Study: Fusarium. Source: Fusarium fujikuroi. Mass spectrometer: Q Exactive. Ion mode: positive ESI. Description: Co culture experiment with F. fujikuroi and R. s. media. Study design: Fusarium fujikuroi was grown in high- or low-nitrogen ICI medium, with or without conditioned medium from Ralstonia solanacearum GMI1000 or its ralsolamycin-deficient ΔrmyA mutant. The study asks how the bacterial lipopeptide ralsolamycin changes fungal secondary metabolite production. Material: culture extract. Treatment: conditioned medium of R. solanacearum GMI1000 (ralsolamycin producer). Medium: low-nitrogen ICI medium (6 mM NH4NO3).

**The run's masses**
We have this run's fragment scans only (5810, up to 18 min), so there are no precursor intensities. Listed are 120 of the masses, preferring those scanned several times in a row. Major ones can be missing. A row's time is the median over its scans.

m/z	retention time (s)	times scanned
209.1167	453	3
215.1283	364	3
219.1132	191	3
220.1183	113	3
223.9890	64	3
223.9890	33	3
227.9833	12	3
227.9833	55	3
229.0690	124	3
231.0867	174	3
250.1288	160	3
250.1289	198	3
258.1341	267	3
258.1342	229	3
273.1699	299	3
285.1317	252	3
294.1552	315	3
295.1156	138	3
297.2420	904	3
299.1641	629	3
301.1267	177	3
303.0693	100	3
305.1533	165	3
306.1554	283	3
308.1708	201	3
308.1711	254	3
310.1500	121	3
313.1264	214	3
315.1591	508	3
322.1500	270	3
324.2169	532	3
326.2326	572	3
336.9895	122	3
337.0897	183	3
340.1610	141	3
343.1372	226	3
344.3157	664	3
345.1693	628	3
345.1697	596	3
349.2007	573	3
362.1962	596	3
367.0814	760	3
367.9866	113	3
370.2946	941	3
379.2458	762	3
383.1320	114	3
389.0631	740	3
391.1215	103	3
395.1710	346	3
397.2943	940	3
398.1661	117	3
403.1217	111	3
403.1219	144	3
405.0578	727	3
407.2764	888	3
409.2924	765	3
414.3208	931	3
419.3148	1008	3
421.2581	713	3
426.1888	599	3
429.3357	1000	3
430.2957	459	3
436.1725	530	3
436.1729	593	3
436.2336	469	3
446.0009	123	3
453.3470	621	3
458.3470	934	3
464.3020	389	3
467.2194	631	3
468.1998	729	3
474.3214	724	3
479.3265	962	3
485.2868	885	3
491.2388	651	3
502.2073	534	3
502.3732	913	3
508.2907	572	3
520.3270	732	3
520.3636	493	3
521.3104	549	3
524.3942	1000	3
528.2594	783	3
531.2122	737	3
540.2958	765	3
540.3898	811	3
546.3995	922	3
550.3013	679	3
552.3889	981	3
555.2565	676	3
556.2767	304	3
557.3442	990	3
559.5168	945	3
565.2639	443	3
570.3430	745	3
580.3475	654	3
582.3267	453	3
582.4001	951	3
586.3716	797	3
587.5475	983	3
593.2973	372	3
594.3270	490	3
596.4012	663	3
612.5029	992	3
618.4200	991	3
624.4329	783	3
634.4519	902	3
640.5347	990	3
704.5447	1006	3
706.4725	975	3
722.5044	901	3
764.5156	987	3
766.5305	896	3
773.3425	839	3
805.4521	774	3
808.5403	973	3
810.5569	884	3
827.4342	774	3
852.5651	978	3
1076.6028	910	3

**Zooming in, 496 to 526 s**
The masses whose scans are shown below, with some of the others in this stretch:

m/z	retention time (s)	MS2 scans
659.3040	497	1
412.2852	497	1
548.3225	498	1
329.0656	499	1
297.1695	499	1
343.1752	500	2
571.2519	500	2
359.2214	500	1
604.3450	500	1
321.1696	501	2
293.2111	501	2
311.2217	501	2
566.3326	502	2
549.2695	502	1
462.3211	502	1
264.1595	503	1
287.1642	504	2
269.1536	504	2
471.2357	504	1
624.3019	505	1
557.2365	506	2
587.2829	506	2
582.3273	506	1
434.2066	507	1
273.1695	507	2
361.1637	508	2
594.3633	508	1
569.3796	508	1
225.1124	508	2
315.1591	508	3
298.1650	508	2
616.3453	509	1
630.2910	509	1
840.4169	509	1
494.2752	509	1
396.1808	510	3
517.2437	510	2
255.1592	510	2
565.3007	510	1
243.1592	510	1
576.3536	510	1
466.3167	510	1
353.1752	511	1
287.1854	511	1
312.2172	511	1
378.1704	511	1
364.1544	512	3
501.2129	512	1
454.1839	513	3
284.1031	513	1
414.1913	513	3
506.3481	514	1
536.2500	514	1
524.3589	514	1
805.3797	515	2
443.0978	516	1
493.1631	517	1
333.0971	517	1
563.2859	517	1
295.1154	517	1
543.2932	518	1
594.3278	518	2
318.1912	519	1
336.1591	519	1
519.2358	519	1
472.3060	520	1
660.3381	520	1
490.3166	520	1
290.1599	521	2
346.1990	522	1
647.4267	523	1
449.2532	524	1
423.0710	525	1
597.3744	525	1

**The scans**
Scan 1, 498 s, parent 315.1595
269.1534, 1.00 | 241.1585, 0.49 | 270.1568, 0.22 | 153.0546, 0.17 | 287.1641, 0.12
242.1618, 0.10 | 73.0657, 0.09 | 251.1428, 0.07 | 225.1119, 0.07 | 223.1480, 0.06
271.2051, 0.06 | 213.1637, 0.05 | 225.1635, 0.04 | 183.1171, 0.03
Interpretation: Likely formula C19H22O4 ([M+H]+, ion C19H23O4+).
Peak formulas, by exact mass:
- 287.1641 = C18H23O3+ loss of CO
- 269.1534 = C18H21O2+ loss of CH2O2
- 251.1428 = C18H19O+ loss of CH2O2 + H2O
- 241.1585 = C17H21O+ loss of C2H2O3
- 225.1119 = C12H17O4+ loss of C7H6
- 223.1480 = C17H19+ loss of C2H4O4
- 213.1637 = C16H21+
- 153.0546 = C8H9O3+
- 73.0657 = C4H9O+
Ranked candidates for C19H22O4 [M+H]+:
- 0.12 C=C(C)C1OC(=O)C=C2C1=CC1OC(=O)C3(C)CCCC2(C)C13
- 0.04 Gibberellin A120, C=C1CC23CC1CCC2C12C=CCC(C)(C(=O)O1)C2C3C(=O)O
- 0.84 other

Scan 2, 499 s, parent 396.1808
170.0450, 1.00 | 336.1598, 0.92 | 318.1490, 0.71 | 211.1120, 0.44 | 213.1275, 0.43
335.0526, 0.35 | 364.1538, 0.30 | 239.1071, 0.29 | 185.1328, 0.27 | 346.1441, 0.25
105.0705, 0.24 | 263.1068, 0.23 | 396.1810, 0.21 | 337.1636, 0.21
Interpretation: Ion formula C23H26NO5+; adduct and structure open.
Peak formulas, by exact mass:
- 396.1810 = C23H26NO5+ precursor
- 364.1538 = C22H22NO4+ loss of CH4O
- 346.1441 = C22H20NO3+
- 336.1598 = C21H22NO3+ loss of C2H4O2
- 318.1490 = C21H20NO2+ loss of C2H6O3
- 263.1068 = C18H15O2+
- 239.1071 = C16H15O2+
- 213.1275 = C15H17O+
- 211.1120 = C15H15O+
- 185.1328 = C14H17+
- 170.0450 = C7H8NO4+
- 105.0705 = C8H9+

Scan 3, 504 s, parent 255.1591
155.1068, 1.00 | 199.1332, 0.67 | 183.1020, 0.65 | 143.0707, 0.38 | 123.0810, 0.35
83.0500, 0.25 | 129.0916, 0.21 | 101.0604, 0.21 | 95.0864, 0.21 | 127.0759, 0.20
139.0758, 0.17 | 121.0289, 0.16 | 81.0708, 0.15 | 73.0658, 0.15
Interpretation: Likely formula C14H22O4 ([M+H]+, ion C14H23O4+).
Peak formulas, by exact mass:
- 199.1332 = C11H19O3+ loss of C3H4O
- 183.1020 = C10H15O3+ loss of C4H8O
- 155.1068 = C9H15O2+
- 143.0707 = C7H11O3+
- 139.0758 = C8H11O2+
- 129.0916 = C7H13O2+
- 127.0759 = C7H11O2+
- 123.0810 = C8H11O+
- 121.0289 = C7H5O2+
- 101.0604 = C5H9O2+
- 95.0864 = C7H11+
- 83.0500 = C5H7O+
- 81.0708 = C6H9+
- 73.0658 = C4H9O+

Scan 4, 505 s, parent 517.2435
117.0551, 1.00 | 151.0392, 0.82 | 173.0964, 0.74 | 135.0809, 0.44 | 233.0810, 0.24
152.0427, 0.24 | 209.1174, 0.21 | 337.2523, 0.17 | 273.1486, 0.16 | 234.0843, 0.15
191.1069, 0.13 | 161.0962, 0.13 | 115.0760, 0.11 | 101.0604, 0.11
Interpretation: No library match. Formula: undetermined. Fragments with one fitting formula: 117.0551 C5H9O3+, 115.0760 C6H11O2+, 101.0604 C5H9O2+.

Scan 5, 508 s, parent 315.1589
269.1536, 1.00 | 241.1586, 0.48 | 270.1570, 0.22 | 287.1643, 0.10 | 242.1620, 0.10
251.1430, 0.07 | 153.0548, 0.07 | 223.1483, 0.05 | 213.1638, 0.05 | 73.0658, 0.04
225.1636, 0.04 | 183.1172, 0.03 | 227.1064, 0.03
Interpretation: Likely formula C19H22O4 ([M+H]+, ion C19H23O4+).
Peak formulas, by exact mass:
- 287.1643 = C18H23O3+ loss of CO
- 269.1536 = C18H21O2+ loss of CH2O2
- 251.1430 = C18H19O+ loss of CH2O2 + H2O
- 241.1586 = C17H21O+ loss of C2H2O3
- 223.1483 = C17H19+ loss of C2H4O4
- 213.1638 = C16H21+
- 153.0548 = C8H9O3+
- 73.0658 = C4H9O+
Ranked candidates for C19H22O4 [M+H]+:
- 0.12 C=C(C)C1OC(=O)C=C2C1=CC1OC(=O)C3(C)CCCC2(C)C13
- 0.04 Gibberellin A120, C=C1CC23CC1CCC2C12C=CCC(C)(C(=O)O1)C2C3C(=O)O
- 0.84 other

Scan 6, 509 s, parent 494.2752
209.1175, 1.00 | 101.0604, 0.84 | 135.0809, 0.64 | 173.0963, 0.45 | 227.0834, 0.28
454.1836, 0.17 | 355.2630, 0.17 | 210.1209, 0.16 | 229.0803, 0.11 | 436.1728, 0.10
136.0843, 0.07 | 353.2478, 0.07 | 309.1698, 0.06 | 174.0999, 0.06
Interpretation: Tentatively CC(=O)CC(O)COCC(O)COc1ccc(C(C)(C)c2ccc(OCC(O)CO)cc2)cc1 or a related isomer (C26H36O8, [M+NH4]+). Class: Benzene and substituted derivatives.
Peak formulas, by exact mass:
- 355.2630 = C24H35O2+
- 353.2478 = C24H33O2+
- 309.1698 = C17H25O5+
- 209.1175 = C12H17O3+
- 173.0963 = C12H13O+
- 101.0604 = C5H9O2+

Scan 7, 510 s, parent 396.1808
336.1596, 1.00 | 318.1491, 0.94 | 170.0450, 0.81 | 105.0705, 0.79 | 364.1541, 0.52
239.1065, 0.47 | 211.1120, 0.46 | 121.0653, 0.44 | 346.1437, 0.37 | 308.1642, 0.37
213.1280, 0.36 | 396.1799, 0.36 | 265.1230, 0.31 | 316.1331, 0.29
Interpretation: Ion formula C23H26NO5+; adduct and structure open.
Peak formulas, by exact mass:
- 396.1799 = C23H26NO5+ precursor
- 364.1541 = C22H22NO4+ loss of CH4O
- 346.1437 = C22H20NO3+
- 336.1596 = C21H22NO3+ loss of C2H4O2
- 318.1491 = C21H20NO2+ loss of C2H6O3
- 316.1331 = C21H18NO2+
- 308.1642 = C20H22NO2+ loss of C3H4O3
- 265.1230 = C18H17O2+
- 239.1065 = C16H15O2+
- 213.1280 = C15H17O+
- 211.1120 = C15H15O+
- 170.0450 = C7H8NO4+
- 105.0705 = C8H9+

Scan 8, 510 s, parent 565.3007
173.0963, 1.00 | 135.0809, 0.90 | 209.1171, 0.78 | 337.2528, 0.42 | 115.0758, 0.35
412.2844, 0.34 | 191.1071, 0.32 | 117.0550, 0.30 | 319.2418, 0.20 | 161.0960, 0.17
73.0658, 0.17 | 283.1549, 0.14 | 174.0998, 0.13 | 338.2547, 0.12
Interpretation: Likely formula C30H44O10 ([M+H]+, ion C30H45O10+).
Peak formulas, by exact mass:
- 412.2844 = C23H40O6+•
- 337.2528 = C24H33O+
- 319.2418 = C24H31+
- 283.1549 = C15H23O5+
- 209.1171 = C12H17O3+
- 191.1071 = C12H15O2+
- 173.0963 = C12H13O+
- 161.0960 = C11H13O+
- 117.0550 = C5H9O3+
- 115.0758 = C6H11O2+
- 73.0658 = C4H9O+

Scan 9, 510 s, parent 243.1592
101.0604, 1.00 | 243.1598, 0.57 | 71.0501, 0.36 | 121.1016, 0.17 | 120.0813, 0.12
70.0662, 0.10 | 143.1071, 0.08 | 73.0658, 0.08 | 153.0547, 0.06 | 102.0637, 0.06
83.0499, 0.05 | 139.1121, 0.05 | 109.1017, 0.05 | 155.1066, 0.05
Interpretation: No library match. Formula: undetermined. Fragments with one fitting formula: 121.1016 C9H13+, 120.0813 C8H10N+, 109.1017 C8H13+, 101.0604 C5H9O2+, 83.0499 C5H7O+, 73.0658 C4H9O+, 71.0501 C4H7O+, 70.0662 C4H8N+.

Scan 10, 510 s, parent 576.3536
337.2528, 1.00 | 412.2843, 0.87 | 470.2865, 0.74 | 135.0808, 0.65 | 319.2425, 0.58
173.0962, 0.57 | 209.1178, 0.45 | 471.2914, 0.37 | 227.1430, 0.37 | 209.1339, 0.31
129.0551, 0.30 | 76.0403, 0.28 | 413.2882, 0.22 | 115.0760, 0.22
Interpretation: Ion formula probably C32H50NO8+. This ion alone may not settle the call.
Peak formulas, by exact mass:
- 470.2865 = C25H42O8+•
- 412.2843 = C26H38NO3+
- 337.2528 = C24H33O+
- 319.2425 = C24H31+
- 227.1430 = C16H19O+
- 209.1339 = C16H17+
- 209.1178 = C12H17O3+
- 173.0962 = C12H13O+
- 129.0551 = C6H9O3+
- 115.0760 = C6H11O2+
- 76.0403 = C2H6NO2+

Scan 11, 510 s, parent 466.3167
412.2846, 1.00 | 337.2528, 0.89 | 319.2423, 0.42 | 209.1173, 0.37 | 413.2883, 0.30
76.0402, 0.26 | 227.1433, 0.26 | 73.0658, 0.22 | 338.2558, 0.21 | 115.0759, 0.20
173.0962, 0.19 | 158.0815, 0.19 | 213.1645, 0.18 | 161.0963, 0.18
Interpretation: Likely glycocholic acid, CC(CCC(=O)NCC(=O)O)C1CCC2C3C(O)CC4CC(O)CCC4(C)C3CC(O)C12C (C26H43NO6, [M+H]+). Class: Steroids and steroid derivatives.
Peak formulas, by exact mass:
- 412.2846 = C26H38NO3+ loss of 3 H2O
- 337.2528 = C24H33O+
- 319.2423 = C24H31+
- 227.1433 = C16H19O+
- 213.1645 = C16H21+
- 209.1173 = C12H17O3+
- 173.0962 = C12H13O+
- 161.0963 = C11H13O+
- 158.0815 = C7H12NO3+ (piece *C(C)CCC(=O)NCC(=O)O)
- 115.0759 = C6H11O2+
- 76.0402 = C2H6NO2+
- 73.0658 = C4H9O+
Ranked candidates for C26H43NO6 [M+H]+:
- 0.81 glycocholic acid, CC(CCC(=O)NCC(=O)O)C1CCC2C3C(O)CC4CC(O)CCC4(C)C3CC(O)C12C
- 0.19 other

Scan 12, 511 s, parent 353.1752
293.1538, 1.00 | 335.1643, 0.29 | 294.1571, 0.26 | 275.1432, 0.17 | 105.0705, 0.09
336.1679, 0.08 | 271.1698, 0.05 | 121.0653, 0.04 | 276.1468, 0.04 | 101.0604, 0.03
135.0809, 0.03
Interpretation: Precursor ion composition C22H25O4+; no structure assigned.
Peak formulas, by exact mass:
- 335.1643 = C22H23O3+ loss of H2O
- 293.1538 = C20H21O2+ loss of C2H4O2
- 275.1432 = C20H19O+ loss of C2H6O3
- 271.1698 = C18H23O2+ loss of C4H2O2
- 105.0705 = C8H9+

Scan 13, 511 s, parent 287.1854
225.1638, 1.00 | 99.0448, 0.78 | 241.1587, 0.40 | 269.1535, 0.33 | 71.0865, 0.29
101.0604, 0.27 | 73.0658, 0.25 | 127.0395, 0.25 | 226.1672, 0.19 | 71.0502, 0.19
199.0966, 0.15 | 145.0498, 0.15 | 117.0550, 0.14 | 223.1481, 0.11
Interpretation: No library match. Formula: undetermined. Fragments with one fitting formula: 127.0395 C6H7O3+, 117.0550 C5H9O3+, 101.0604 C5H9O2+, 99.0448 C5H7O2+, 73.0658 C4H9O+, 71.0865 C5H11+, 71.0502 C4H7O+.

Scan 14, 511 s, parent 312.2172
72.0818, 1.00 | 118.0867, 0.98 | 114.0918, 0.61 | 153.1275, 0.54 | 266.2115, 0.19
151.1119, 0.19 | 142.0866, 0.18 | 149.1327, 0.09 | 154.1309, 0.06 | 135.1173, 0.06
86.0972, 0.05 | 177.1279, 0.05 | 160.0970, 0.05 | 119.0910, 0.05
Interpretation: Likely formula C17H29NO4 ([M+H]+, ion C17H30NO4+). Class: Carboxylic acids and derivatives.
Peak formulas, by exact mass:
- 266.2115 = C16H28NO2+ loss of CH2O2
- 177.1279 = C12H17O+
- 160.0970 = C7H14NO3+
- 153.1275 = C10H17O+
- 151.1119 = C10H15O+
- 149.1327 = C11H17+
- 142.0866 = C7H12NO2+
- 135.1173 = C10H15+
- 118.0867 = C5H12NO2+
- 114.0918 = C6H12NO+
- 86.0972 = C5H12N+
- 72.0818 = C4H10N+
Ranked candidates for C17H29NO4 [M+H]+:
- 0.19 CCCCCC1C(=O)CCC1CC(=O)NC(C(=O)O)C(C)C (in silico)
- 0.81 other

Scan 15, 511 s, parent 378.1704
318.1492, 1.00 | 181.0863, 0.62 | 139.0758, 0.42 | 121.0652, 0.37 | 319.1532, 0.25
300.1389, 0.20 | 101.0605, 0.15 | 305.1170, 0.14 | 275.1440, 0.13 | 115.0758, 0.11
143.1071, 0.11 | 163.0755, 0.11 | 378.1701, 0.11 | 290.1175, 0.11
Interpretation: Ion formula probably C23H24NO4+. This ion alone may not settle the call.
Peak formulas, by exact mass:
- 378.1701 = C23H24NO4+ precursor
- 318.1492 = C21H20NO2+ loss of C2H4O2
- 305.1170 = C20H17O3+ loss of C3H7NO
- 300.1389 = C21H18NO+ loss of C2H6O3
- 290.1175 = C19H16NO2+ loss of C4H8O2
- 275.1440 = C20H19O+
- 181.0863 = C10H13O3+
- 163.0755 = C10H11O2+
- 143.1071 = C8H15O2+
- 139.0758 = C8H11O2+
- 115.0758 = C6H11O2+
- 101.0605 = C5H9O2+

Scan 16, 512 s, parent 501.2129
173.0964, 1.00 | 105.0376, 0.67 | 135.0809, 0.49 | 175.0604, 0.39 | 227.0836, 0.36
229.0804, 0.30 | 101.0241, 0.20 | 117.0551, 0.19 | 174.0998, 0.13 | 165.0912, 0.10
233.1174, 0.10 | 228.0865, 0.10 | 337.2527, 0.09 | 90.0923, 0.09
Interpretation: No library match. Formula: undetermined. Fragments with one fitting formula: 117.0551 C5H9O3+, 101.0241 C4H5O3+, 90.0923 C4H12NO+.

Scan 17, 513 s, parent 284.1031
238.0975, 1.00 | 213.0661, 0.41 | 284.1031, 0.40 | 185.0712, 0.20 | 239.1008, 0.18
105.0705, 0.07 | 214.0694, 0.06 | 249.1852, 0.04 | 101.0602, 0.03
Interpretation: Likely formula C15H13N3O3 ([M+H]+, ion C15H14N3O3+).
Peak formulas, by exact mass:
- 284.1031 = C15H14N3O3+ precursor
- 238.0975 = C14H12N3O+ loss of CH2O2
- 213.0661 = C12H9N2O2+ loss of C3H5NO
- 185.0712 = C11H9N2O+ loss of C4H5NO2
- 105.0705 = C8H9+
Ranked candidates for C15H13N3O3 [M+H]+:
- 0.28 2-(9H-pyrido[3,4-b]indole-3-carbonylamino)propanoic acid, CC(NC(=O)c1cc2c(cn1)[nH]c1ccccc12)C(=O)O
- 0.05 CC(NC(=O)c1nccc2c1[nH]c1ccccc12)C(=O)O (in silico)
- 0.67 other

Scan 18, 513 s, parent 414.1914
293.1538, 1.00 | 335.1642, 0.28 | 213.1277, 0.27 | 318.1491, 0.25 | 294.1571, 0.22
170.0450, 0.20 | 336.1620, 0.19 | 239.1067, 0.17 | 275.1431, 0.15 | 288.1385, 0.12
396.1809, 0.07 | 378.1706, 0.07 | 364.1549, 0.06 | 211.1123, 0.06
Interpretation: Ion formula C23H28NO6+; adduct and structure open.
Peak formulas, by exact mass:
- 396.1809 = C23H26NO5+ loss of H2O
- 378.1706 = C23H24NO4+ loss of 2 H2O
- 364.1549 = C22H22NO4+
- 336.1620 = C21H22NO3+ loss of C2H6O3
- 335.1642 = C22H23O3+ loss of CH5NO3
- 318.1491 = C21H20NO2+
- 293.1538 = C20H21O2+
- 288.1385 = C20H18NO+
- 275.1431 = C20H19O+
- 239.1067 = C16H15O2+
- 213.1277 = C15H17O+
- 211.1123 = C15H15O+
- 170.0450 = C7H8NO4+

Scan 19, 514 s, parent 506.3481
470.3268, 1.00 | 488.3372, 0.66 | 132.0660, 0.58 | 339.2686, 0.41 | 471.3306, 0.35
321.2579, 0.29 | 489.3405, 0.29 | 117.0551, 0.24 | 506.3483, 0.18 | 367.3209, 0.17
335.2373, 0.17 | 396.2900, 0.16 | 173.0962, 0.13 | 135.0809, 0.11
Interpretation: Ion formula C29H48NO6+; adduct and structure open.
Peak formulas, by exact mass:
- 506.3483 = C29H48NO6+ precursor
- 488.3372 = C29H46NO5+ loss of H2O
- 470.3268 = C29H44NO4+ loss of 2 H2O
- 396.2900 = C26H38NO2+
- 367.3209 = C23H43O3+
- 339.2686 = C24H35O+
- 173.0962 = C12H13O+
- 132.0660 = C5H10NO3+
- 117.0551 = C5H9O3+

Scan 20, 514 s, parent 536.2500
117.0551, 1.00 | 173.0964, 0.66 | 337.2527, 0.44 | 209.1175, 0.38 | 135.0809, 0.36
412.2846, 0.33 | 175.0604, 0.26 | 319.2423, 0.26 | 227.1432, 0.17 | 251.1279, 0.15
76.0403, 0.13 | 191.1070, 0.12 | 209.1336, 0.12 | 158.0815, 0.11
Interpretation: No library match. Ranked ion formulas (unconfirmed): C27H38NO10+ 0.60. If C27H38NO10+: fragments: 337.2527 C24H33O+, 319.2423 C24H31+, 251.1279 C14H19O4+, 227.1432 C16H19O+, 209.1336 C16H17+, 209.1175 C12H17O3+, 191.1070 C12H15O2+, 175.0604 C7H11O5+, 173.0964 C12H13O+, 158.0815 C7H12NO3+, 117.0551 C5H9O3+.

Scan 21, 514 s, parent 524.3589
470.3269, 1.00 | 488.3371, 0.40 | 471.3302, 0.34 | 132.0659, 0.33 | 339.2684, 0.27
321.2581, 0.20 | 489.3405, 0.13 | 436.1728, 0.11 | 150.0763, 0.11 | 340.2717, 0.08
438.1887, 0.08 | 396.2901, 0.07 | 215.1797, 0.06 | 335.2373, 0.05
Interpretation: Likely formula C29H49NO7 ([M+H]+, ion C29H50NO7+).
Peak formulas, by exact mass:
- 488.3371 = C29H46NO5+ loss of 2 H2O
- 470.3269 = C29H44NO4+ loss of 3 H2O
- 396.2901 = C26H38NO2+
- 215.1797 = C16H23+
- 150.0763 = C5H12NO4+
- 132.0659 = C5H10NO3+
Ranked candidates for C29H49NO7 [M+H]+:
- 0.21 CC(CCC(=O)NCC(=O)OCC(O)CO)C1CCC2C3CCC4CC(O)CCC4(C)C3CC(O)C12C (in silico)
- 0.79 other

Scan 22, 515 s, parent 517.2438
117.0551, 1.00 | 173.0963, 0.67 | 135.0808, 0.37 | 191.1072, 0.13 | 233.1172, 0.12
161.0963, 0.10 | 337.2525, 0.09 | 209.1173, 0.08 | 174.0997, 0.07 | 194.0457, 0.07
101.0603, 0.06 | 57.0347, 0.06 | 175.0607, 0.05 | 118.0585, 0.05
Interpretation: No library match. Formula: undetermined. Fragments with one fitting formula: 117.0551 C5H9O3+, 101.0603 C5H9O2+.

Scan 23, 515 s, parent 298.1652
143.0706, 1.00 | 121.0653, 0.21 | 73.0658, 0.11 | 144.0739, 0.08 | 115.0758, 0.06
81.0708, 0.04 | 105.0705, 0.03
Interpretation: Likely formula C15H20O5 ([M+NH4]+, ion C15H24NO5+).
Peak formulas, by exact mass:
- 143.0706 = C7H11O3+
- 115.0758 = C6H11O2+
- 81.0708 = C6H9+
- 73.0658 = C4H9O+

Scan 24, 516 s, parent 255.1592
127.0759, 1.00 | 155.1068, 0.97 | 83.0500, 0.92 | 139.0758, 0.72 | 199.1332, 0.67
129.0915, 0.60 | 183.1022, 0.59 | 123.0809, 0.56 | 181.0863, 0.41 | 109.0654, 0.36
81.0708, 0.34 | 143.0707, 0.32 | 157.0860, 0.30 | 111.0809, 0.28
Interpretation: Ion formula probably C14H23O4+.
Peak formulas, by exact mass:
- 199.1332 = C11H19O3+ loss of C3H4O
- 183.1022 = C10H15O3+ loss of C4H8O
- 181.0863 = C10H13O3+ loss of C4H10O
- 157.0860 = C8H13O3+ loss of C6H10O
- 155.1068 = C9H15O2+
- 143.0707 = C7H11O3+
- 139.0758 = C8H11O2+
- 129.0915 = C7H13O2+
- 127.0759 = C7H11O2+
- 123.0809 = C8H11O+
- 111.0809 = C7H11O+
- 109.0654 = C7H9O+
- 83.0500 = C5H7O+
- 81.0708 = C6H9+

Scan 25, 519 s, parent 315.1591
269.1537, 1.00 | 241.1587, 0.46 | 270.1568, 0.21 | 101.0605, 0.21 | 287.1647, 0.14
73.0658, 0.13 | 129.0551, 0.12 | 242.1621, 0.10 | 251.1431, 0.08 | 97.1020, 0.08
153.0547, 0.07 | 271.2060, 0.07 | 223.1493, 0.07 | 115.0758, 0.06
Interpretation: Ion formula C19H23O4+; adduct and structure open.
Peak formulas, by exact mass:
- 287.1647 = C18H23O3+ loss of CO
- 269.1537 = C18H21O2+ loss of CH2O2
- 251.1431 = C18H19O+ loss of CH2O2 + H2O
- 241.1587 = C17H21O+ loss of C2H2O3
- 223.1493 = C17H19+ loss of C2H4O4
- 153.0547 = C8H9O3+
- 129.0551 = C6H9O3+
- 115.0758 = C6H11O2+
- 101.0605 = C5H9O2+
- 97.1020 = C7H13+
- 73.0658 = C4H9O+

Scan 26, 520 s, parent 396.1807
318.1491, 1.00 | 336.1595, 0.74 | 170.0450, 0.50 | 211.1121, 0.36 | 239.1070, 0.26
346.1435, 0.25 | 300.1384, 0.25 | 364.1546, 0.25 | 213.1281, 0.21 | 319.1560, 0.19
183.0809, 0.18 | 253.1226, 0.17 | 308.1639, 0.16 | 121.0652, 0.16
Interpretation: Likely formula C23H25NO5 ([M+H]+, ion C23H26NO5+).
Peak formulas, by exact mass:
- 364.1546 = C22H22NO4+ loss of CH4O
- 346.1435 = C22H20NO3+
- 336.1595 = C21H22NO3+ loss of C2H4O2
- 319.1560 = C18H23O5+ loss of C5H3N
- 318.1491 = C21H20NO2+ loss of C2H6O3
- 308.1639 = C20H22NO2+ loss of C3H4O3
- 300.1384 = C21H18NO+
- 253.1226 = C17H17O2+
- 239.1070 = C16H15O2+
- 213.1281 = C15H17O+
- 211.1121 = C15H15O+
- 183.0809 = C13H11O+
- 170.0450 = C7H8NO4+

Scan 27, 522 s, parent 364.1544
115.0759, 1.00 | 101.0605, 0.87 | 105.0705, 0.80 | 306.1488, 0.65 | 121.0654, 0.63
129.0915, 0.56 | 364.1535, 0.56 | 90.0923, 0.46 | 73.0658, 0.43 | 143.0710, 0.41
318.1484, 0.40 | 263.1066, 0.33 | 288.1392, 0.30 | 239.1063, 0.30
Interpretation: Ion formula probably C22H22NO4+.
Peak formulas, by exact mass:
- 364.1535 = C22H22NO4+ precursor
- 318.1484 = C21H20NO2+ loss of CH2O2
- 306.1488 = C20H20NO2+ loss of C2H2O2
- 288.1392 = C20H18NO+ loss of C2H4O3
- 263.1066 = C18H15O2+
- 239.1063 = C16H15O2+
- 143.0710 = C7H11O3+
- 129.0915 = C7H13O2+
- 115.0759 = C6H11O2+
- 105.0705 = C8H9+
- 101.0605 = C5H9O2+
- 90.0923 = C4H12NO+
- 73.0658 = C4H9O+

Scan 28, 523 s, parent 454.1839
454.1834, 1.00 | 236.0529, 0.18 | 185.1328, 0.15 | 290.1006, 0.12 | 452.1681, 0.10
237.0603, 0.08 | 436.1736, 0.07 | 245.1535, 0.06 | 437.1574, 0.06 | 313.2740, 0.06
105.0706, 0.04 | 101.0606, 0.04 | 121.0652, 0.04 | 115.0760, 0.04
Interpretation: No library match. Ranked ion formulas (unconfirmed): C23H29NNaO7+ 0.67; C20H28N3O9+ 0.19. The first would be C23H29NO7 as [M+Na]+. If C23H29NNaO7+: assigned ions: 437.1574 C23H26NaO7+, 436.1736 C23H27NNaO6+, 290.1006 C13H17NNaO5+, 245.1535 C16H21O2+, 236.0529 C9H11NNaO5+, 185.1328 C14H17+, 115.0760 C6H11O2+, 105.0706 C8H9+, 101.0606 C5H9O2+. Neutral losses: NH3 to 437.1574, H2O to 436.1736.

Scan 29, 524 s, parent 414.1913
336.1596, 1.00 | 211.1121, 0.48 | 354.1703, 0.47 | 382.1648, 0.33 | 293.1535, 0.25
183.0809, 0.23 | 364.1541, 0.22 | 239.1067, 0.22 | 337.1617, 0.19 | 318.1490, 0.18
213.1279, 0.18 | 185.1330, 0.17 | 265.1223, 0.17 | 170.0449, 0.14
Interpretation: Likely formula C23H27NO6 ([M+H]+, ion C23H28NO6+).
Peak formulas, by exact mass:
- 382.1648 = C22H24NO5+ loss of CH4O
- 364.1541 = C22H22NO4+
- 354.1703 = C21H24NO4+ loss of C2H4O2
- 336.1596 = C21H22NO3+ loss of C2H6O3
- 318.1490 = C21H20NO2+
- 293.1535 = C20H21O2+
- 265.1223 = C18H17O2+
- 239.1067 = C16H15O2+
- 213.1279 = C15H17O+
- 211.1121 = C15H15O+
- 185.1330 = C14H17+
- 183.0809 = C13H11O+
- 170.0449 = C7H8NO4+

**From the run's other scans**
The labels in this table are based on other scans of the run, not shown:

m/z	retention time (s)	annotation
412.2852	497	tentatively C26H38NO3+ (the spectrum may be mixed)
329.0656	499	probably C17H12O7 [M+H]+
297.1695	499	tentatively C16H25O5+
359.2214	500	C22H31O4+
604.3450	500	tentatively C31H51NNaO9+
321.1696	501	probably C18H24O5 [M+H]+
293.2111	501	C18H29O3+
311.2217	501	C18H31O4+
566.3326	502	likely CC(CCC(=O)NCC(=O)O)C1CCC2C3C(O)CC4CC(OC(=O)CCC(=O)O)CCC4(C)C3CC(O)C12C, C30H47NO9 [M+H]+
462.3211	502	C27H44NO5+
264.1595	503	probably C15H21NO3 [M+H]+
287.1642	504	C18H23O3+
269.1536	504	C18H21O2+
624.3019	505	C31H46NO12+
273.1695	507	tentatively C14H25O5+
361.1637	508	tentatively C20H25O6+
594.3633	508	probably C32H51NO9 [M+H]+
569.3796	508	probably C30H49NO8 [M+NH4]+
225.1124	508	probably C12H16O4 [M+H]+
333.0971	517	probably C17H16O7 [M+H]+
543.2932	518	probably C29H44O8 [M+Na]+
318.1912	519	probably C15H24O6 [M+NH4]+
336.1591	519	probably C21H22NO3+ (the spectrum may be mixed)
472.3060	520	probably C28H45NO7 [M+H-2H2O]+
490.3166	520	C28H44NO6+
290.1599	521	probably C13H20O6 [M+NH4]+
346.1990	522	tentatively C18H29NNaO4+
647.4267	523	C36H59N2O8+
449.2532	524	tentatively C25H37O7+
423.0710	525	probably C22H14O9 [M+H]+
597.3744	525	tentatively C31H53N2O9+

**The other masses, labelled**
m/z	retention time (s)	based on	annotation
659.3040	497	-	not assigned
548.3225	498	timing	probably [M+H-H2O]+ of the molecule that gives 566.3326 (C30H47NO9)
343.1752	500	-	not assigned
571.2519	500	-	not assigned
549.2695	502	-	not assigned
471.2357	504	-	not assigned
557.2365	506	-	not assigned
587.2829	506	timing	probably [M+Na]+ of the molecule that gives 565.3007 (C30H44O10)
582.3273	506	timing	probably [M+NH4]+ of the molecule that gives 565.3007 (C30H44O10)
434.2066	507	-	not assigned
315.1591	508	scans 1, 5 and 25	probably C19H22O4 [M+H]+
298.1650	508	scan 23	probably C15H20O5 [M+NH4]+
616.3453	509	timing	probably [M+Na]+ of the molecule that gives 594.3633 (C32H51NO9)
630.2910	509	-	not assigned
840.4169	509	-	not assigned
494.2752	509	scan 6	tentatively CC(=O)CC(O)COCC(O)COc1ccc(C(C)(C)c2ccc(OCC(O)CO)cc2)cc1 or an isomer, C26H36O8 [M+NH4]+
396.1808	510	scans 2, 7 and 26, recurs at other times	probably C23H25NO5 [M+H]+ (perhaps background, or a peak's tail)
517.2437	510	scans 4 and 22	not assigned
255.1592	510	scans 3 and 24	probably C14H22O4 [M+H]+
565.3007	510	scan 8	probably C30H44O10 [M+H]+
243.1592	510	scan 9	not assigned
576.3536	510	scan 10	tentatively C32H50NO8+
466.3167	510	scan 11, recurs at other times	likely glycocholic acid, C26H43NO6 [M+H]+ (perhaps background, or a peak's tail)
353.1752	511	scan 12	C22H25O4+
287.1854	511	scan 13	not assigned
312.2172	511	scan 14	probably C17H29NO4 [M+H]+
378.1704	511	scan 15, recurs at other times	tentatively C23H24NO4+ (perhaps background, or a peak's tail)
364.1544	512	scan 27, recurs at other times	tentatively C22H22NO4+ (perhaps background, or a peak's tail)
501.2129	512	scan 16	not assigned
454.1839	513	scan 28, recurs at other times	not assigned (perhaps background, or a peak's tail)
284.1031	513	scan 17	probably C15H13N3O3 [M+H]+
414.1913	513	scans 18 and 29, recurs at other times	probably C23H27NO6 [M+H]+ (perhaps background, or a peak's tail)
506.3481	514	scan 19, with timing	probably [M+H-H2O]+ of the molecule that gives 524.3589 (C29H49NO7)
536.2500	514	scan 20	not assigned
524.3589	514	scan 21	probably C29H49NO7 [M+H]+
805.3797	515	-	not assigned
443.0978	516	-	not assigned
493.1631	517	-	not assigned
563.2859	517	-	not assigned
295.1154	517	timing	probably [M+Na]+ of the molecule that gives 290.1599 (C13H20O6)
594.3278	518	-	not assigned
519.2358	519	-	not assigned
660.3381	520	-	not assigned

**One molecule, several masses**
- At 502 s, 2 masses probably come from one molecule, likely CC(CCC(=O)NCC(=O)O)C1CCC2C3C(O)CC4CC(OC(=O)CCC(=O)O)CCC4(C)C3CC(O)C12C (C30H47NO9): 566.3326 [M+H]+ and 548.3225 [M+H-H2O]+.
- At 508 s, 2 masses probably come from one molecule, C32H51NO9: 594.3633 [M+H]+ and 616.3453 [M+Na]+.
- At 510 s, 3 masses probably come from one molecule, C30H44O10: 565.3007 [M+H]+, 587.2829 [M+Na]+ and 582.3273 [M+NH4]+.
- At 514 s, 2 masses probably come from one molecule, C29H49NO7: 524.3589 [M+H]+ and 506.3481 [M+H-H2O]+.
- At 521 s, 2 masses probably come from one molecule, C13H20O6: 290.1599 [M+NH4]+ and 295.1154 [M+Na]+.